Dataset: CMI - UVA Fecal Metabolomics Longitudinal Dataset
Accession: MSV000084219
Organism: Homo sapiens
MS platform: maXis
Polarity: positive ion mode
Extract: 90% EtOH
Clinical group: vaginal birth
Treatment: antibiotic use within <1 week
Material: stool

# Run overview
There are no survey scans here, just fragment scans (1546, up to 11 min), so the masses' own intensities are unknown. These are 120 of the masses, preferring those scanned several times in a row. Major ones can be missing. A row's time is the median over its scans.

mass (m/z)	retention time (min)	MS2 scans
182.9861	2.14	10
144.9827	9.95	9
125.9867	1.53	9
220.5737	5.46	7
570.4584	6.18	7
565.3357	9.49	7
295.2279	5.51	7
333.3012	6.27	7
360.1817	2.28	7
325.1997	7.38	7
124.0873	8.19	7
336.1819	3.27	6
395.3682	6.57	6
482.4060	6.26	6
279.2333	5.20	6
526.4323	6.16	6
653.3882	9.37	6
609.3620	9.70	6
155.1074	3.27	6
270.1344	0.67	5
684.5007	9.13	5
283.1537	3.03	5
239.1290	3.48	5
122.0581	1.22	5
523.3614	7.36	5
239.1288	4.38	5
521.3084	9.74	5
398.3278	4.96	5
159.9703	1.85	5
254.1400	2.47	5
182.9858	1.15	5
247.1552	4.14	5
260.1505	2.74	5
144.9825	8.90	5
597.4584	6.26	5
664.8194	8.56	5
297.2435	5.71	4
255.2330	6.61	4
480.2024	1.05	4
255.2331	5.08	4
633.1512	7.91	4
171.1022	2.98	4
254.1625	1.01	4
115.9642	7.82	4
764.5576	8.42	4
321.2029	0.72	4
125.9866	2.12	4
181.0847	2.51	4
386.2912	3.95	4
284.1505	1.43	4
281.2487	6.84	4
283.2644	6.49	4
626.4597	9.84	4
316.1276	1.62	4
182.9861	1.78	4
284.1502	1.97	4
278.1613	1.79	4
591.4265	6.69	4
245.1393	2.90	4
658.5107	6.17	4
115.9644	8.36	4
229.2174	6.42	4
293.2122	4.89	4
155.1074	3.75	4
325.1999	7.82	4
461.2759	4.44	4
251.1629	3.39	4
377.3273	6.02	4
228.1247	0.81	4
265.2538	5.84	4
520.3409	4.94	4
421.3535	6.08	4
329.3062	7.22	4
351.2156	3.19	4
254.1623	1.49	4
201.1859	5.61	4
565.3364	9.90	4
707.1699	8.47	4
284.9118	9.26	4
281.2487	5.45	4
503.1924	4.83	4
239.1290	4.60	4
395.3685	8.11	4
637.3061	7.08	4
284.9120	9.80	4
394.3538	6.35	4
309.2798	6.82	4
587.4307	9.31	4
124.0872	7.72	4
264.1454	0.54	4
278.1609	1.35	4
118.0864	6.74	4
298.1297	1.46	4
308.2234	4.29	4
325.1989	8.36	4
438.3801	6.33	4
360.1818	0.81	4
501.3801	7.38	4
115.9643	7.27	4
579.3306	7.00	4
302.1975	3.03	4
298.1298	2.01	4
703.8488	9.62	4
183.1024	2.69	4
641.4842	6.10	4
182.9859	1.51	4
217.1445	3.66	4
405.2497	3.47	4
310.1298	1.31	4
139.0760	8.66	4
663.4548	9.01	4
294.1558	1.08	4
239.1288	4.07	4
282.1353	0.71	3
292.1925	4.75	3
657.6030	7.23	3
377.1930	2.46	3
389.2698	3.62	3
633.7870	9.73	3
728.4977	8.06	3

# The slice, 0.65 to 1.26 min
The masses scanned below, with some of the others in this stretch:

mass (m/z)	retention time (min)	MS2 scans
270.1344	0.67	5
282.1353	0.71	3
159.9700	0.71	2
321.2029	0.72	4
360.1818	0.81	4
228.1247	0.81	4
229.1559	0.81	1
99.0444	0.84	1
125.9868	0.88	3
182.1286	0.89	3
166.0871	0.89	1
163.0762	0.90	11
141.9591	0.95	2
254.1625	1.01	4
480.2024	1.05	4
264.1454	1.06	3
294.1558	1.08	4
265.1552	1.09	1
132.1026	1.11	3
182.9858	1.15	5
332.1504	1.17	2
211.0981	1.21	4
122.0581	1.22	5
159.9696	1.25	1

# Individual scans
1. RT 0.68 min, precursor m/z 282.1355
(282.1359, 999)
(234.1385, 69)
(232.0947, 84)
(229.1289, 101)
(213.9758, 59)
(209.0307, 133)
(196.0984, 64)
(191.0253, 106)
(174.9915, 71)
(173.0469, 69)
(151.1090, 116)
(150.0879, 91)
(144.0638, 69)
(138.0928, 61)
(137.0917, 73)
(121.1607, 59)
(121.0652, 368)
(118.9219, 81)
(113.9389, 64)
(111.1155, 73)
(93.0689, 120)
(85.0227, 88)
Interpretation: Best ion formula, uncertain: C14H20NO5+. This scan alone may not settle the call.

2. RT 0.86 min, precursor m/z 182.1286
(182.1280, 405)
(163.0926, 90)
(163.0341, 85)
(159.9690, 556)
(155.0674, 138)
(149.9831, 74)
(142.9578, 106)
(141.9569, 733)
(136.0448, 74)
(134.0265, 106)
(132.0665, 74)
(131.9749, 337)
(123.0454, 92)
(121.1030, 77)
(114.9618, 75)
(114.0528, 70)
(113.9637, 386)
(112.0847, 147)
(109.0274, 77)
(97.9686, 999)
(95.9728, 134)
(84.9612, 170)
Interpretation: Unknown.

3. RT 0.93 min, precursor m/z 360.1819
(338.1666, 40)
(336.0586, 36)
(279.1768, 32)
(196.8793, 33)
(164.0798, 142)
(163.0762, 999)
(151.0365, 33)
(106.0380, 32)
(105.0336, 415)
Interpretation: Composition C20H26NO5+; not identified further. This scan alone may not settle the call. Estimated probability 0.93.
Peak formulas, by exact mass: 163.0762: C10H11O2+ (loss of C10H15NO3) | 105.0336: C7H5O+

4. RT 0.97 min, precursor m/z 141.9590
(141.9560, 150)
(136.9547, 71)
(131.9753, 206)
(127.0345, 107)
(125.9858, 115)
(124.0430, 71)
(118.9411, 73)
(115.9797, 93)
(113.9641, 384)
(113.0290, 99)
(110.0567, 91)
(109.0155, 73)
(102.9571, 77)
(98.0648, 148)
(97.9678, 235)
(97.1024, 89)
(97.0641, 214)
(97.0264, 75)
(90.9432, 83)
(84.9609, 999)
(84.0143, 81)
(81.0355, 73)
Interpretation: Reads as inorganic or metal-containing ion. Estimated probability 0.80.

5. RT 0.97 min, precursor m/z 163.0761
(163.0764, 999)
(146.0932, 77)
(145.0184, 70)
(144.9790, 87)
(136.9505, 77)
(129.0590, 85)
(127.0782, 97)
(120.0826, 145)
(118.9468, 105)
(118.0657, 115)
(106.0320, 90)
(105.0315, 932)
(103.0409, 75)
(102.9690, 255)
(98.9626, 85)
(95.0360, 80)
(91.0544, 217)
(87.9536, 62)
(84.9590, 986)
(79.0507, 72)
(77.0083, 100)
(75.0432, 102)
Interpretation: Small ions: 118.0657 C8H8N+, 91.0544 C7H7+.

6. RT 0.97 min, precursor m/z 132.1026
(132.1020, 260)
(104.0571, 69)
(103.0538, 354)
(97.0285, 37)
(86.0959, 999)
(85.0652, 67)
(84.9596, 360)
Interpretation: [M+H]+ of C6H13NO2; a weak lead is Leucine, CC(C)CC(N)C(=O)O or something close to it. Estimated probability 0.60. Likely class: Carboxylic acids and derivatives.
Peak formulas, by exact mass: 132.1020: C6H14NO2+ (precursor) | 86.0959: C5H12N+ (loss of CH2O2) | 85.0652: C5H9O+ (loss of CH5NO)

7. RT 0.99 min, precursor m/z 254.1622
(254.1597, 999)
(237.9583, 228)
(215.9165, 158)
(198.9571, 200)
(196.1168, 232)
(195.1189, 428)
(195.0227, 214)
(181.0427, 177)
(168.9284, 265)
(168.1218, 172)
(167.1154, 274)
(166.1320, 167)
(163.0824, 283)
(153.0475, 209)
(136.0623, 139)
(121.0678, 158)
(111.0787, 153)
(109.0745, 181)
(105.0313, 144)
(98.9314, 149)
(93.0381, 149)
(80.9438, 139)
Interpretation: Small ions: 136.0623 C5H6N5+.

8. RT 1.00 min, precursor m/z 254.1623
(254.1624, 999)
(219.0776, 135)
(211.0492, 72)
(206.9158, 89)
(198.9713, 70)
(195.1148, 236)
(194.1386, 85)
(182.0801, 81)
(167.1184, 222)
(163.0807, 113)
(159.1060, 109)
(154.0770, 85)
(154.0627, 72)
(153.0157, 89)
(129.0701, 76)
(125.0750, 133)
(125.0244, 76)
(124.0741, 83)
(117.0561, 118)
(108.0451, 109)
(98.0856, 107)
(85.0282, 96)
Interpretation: Small ions: 167.1184 C9H15N2O+, 129.0701 C10H9+.

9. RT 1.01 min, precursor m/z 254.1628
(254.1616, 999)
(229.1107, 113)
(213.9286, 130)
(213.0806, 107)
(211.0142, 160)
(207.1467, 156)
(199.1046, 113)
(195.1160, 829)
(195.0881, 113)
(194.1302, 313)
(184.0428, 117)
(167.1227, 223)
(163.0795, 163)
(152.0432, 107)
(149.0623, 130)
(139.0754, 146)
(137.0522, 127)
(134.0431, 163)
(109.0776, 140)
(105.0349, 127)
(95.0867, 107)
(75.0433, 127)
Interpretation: Mass differences fit C3H9N to 195.0881.

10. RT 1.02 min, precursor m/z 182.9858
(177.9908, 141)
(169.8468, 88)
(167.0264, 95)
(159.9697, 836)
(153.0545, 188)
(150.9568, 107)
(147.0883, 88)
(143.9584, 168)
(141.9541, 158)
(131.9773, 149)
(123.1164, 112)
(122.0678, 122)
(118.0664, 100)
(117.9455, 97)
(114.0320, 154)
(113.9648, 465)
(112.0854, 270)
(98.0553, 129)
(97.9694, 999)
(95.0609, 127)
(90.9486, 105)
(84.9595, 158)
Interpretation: Reads as inorganic or metal-containing ion. This scan alone may not settle the call. Estimated probability 0.78.

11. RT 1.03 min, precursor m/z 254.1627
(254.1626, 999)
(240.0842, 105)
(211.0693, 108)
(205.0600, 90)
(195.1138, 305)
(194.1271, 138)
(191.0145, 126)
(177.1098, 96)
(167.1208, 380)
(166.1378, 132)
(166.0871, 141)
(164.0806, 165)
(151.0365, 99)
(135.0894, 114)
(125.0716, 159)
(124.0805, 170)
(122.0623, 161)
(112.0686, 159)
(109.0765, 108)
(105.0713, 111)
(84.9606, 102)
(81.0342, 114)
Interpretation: Small ions: 125.0716 C6H9N2O+, 109.0765 C6H9N2+.

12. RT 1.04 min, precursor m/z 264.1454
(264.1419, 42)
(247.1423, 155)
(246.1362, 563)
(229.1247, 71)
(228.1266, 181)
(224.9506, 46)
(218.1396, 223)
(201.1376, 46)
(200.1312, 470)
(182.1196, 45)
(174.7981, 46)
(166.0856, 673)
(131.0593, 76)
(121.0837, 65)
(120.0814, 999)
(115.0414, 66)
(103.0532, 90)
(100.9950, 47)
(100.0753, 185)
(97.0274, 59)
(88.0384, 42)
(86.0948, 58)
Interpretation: Best ion formula, uncertain: C11H22NO6+. This scan alone may not settle the call.

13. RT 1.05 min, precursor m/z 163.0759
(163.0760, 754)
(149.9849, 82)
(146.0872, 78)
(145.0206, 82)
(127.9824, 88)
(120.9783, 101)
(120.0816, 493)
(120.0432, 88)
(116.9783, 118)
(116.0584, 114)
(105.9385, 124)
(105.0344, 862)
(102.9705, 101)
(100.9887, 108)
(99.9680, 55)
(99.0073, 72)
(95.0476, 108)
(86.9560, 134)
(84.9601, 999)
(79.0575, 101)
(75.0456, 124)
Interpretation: No annotation.

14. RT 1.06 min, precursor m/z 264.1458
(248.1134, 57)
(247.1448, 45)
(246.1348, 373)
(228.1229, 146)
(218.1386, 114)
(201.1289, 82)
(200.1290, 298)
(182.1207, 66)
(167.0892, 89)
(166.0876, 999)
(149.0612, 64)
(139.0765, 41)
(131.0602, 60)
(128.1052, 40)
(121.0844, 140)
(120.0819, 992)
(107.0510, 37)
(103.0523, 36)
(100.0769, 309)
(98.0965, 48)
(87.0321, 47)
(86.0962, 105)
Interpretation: Best ion formula, uncertain: C11H22NO6+. This scan alone may not settle the call. Estimated probability 0.83.
Peak formulas, by exact mass: 248.1134: C10H18NO6+ (loss of CH4) | 246.1348: C11H20NO5+ (loss of H2O) | 228.1229: C11H18NO4+ (loss of 2 H2O) | 218.1386: C10H20NO4+ (loss of CH2O2) | 200.1290: C10H18NO3+ (loss of CH2O2 + H2O) | 166.0876: C9H12NO2+ | 139.0765: C8H11O2+ | 120.0819: C8H10N+ | 100.0769: C5H10NO+ (loss of C6H12O5) | 98.0965: C6H12N+ (loss of C5H10O6) | 86.0962: C5H12N+ (loss of C6H10O6)

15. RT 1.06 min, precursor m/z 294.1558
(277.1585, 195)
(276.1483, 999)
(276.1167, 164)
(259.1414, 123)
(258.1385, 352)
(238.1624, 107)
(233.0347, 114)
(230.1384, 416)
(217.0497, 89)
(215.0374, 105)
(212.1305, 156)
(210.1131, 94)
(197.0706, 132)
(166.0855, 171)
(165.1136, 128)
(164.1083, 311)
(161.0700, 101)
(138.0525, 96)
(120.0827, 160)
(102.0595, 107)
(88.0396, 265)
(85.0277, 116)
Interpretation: Likely formula C12H23NO7 ([M+H]+, ion C12H24NO7+).

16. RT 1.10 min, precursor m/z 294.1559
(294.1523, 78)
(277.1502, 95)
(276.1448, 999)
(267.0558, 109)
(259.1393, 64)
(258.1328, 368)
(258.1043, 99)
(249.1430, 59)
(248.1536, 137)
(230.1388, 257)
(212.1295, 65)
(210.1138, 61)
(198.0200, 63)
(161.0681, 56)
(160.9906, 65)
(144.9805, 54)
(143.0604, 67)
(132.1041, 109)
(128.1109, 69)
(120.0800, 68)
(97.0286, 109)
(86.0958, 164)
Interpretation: Likely formula C12H23NO7 ([M+H]+, ion C12H24NO7+). Estimated probability 0.83.
Peak formulas, by exact mass: 294.1523: C12H24NO7+ (precursor) | 276.1448: C12H22NO6+ (loss of H2O) | 230.1388: C11H20NO4+ (loss of CH2O2 + H2O) | 212.1295: C11H18NO3+ | 210.1138: C11H16NO3+ | 97.0286: C5H5O2+ | 86.0958: C5H12N+

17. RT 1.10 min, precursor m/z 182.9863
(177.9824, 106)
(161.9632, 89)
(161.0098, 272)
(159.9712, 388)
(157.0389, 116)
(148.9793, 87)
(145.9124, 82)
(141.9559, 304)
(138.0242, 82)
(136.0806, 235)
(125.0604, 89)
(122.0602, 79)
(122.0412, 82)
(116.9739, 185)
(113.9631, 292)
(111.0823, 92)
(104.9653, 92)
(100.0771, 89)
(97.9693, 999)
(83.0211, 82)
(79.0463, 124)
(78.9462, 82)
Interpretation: Reads as inorganic or metal-containing ion. This scan alone may not settle the call. Estimated probability 0.78.

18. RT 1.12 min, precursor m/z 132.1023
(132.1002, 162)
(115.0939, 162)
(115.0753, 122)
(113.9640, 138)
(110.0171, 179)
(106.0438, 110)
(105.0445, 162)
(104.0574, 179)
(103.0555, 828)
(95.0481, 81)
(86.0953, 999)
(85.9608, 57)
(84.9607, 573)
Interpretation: Composition C6H14NO2+; not identified further. This scan alone may not settle the call. Much of the strong signal is not assigned to this ion.

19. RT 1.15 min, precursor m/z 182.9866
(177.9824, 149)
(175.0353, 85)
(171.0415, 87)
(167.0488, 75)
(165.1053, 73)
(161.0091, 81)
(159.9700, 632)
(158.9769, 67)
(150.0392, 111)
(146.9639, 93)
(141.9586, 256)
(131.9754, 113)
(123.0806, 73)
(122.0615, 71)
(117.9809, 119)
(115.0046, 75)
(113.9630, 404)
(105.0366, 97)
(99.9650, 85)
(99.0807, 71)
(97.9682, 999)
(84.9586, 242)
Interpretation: Reads as inorganic or metal-containing ion. This scan alone may not settle the call. Estimated probability 0.72.

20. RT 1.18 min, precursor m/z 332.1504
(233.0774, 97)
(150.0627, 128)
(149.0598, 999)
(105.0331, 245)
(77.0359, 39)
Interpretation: Best structure, with high confidence: Diethylene glycol dibenzoate, O=C(OCCOCCOC(=O)c1ccccc1)c1ccccc1 (C18H18O5, [M+NH4]+). This scan alone may not settle the call. Estimated probability 0.91.
Structure candidates for C18H18O5 [M+NH4]+, most likely first: Diethylene glycol dibenzoate, O=C(OCCOCCOC(=O)c1ccccc1)c1ccccc1 0.91 | other 0.09
Peak formulas, by exact mass: 149.0598: C9H9O2+ (loss of C9H13NO3) | 105.0331: C7H5O+ benzoyl

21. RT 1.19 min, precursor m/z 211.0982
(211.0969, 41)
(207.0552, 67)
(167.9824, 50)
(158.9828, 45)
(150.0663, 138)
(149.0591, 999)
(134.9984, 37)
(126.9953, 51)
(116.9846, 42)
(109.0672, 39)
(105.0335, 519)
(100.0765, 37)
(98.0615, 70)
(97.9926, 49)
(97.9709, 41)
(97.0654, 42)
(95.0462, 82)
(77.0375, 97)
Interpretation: Composition C11H15O4+; not identified further. This scan alone may not settle the call.

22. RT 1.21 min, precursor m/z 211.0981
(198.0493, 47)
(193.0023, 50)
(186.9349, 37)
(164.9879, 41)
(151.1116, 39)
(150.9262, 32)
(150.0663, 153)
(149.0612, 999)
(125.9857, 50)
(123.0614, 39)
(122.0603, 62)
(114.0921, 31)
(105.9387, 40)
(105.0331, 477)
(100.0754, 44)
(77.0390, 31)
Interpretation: Composition C11H15O4+; not identified further. This scan alone may not settle the call. Much of the strong signal is not assigned to this ion.

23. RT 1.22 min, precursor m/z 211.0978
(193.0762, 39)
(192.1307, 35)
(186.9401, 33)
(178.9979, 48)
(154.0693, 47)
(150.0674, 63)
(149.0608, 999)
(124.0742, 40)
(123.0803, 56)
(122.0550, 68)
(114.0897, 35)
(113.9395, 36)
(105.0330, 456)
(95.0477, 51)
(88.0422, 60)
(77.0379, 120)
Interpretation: Likely 2-(2-Hydroxyethoxy)ethyl benzoate, O=C(OCCOCCO)c1ccccc1 (C11H14O4, [M+H]+). Estimated probability 0.77. Likely class: Benzene and substituted derivatives. This scan alone may not settle the call.
Structure candidates for C11H14O4 [M+H]+, most likely first: 2-(2-Hydroxyethoxy)ethyl benzoate, O=C(OCCOCCO)c1ccccc1 0.77 | other 0.23
Peak formulas, by exact mass: 149.0608: C9H9O2+ (loss of C2H6O2) | 123.0803: C8H11O+ (loss of C3H4O3) | 105.0330: C7H5O+ benzoyl | 77.0379: C6H5+ phenyl

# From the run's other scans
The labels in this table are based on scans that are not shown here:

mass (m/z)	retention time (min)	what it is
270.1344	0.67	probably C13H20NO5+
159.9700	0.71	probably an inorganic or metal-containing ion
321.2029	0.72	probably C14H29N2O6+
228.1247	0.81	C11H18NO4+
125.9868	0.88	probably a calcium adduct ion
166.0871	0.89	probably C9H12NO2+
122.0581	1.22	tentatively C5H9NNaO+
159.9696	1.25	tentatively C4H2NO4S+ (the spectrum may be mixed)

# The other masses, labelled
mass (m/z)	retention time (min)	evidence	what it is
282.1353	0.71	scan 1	tentatively C14H20NO5+
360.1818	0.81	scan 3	probably C20H26NO5+
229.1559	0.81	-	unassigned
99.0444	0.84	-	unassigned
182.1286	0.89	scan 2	unassigned
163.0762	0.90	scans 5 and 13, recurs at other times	unassigned (perhaps background, or a peak's tail)
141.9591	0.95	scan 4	probably an inorganic or metal-containing ion
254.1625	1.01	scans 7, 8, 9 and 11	unassigned
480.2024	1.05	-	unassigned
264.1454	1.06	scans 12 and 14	tentatively C11H22NO6+
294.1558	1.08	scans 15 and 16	probably C12H23NO7 [M+H]+
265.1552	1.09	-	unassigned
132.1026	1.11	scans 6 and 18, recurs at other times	tentatively Leucine or an isomer, C6H13NO2 [M+H]+ (perhaps background, or a peak's tail)
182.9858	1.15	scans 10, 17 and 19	probably an inorganic or metal-containing ion
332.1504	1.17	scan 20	likely Diethylene glycol dibenzoate, C18H18O5 [M+NH4]+, usually a lab contaminant
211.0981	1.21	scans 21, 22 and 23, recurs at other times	likely 2-(2-Hydroxyethoxy)ethyl benzoate, C11H14O4 [M+H]+, usually a lab contaminant (perhaps background, or a peak's tail)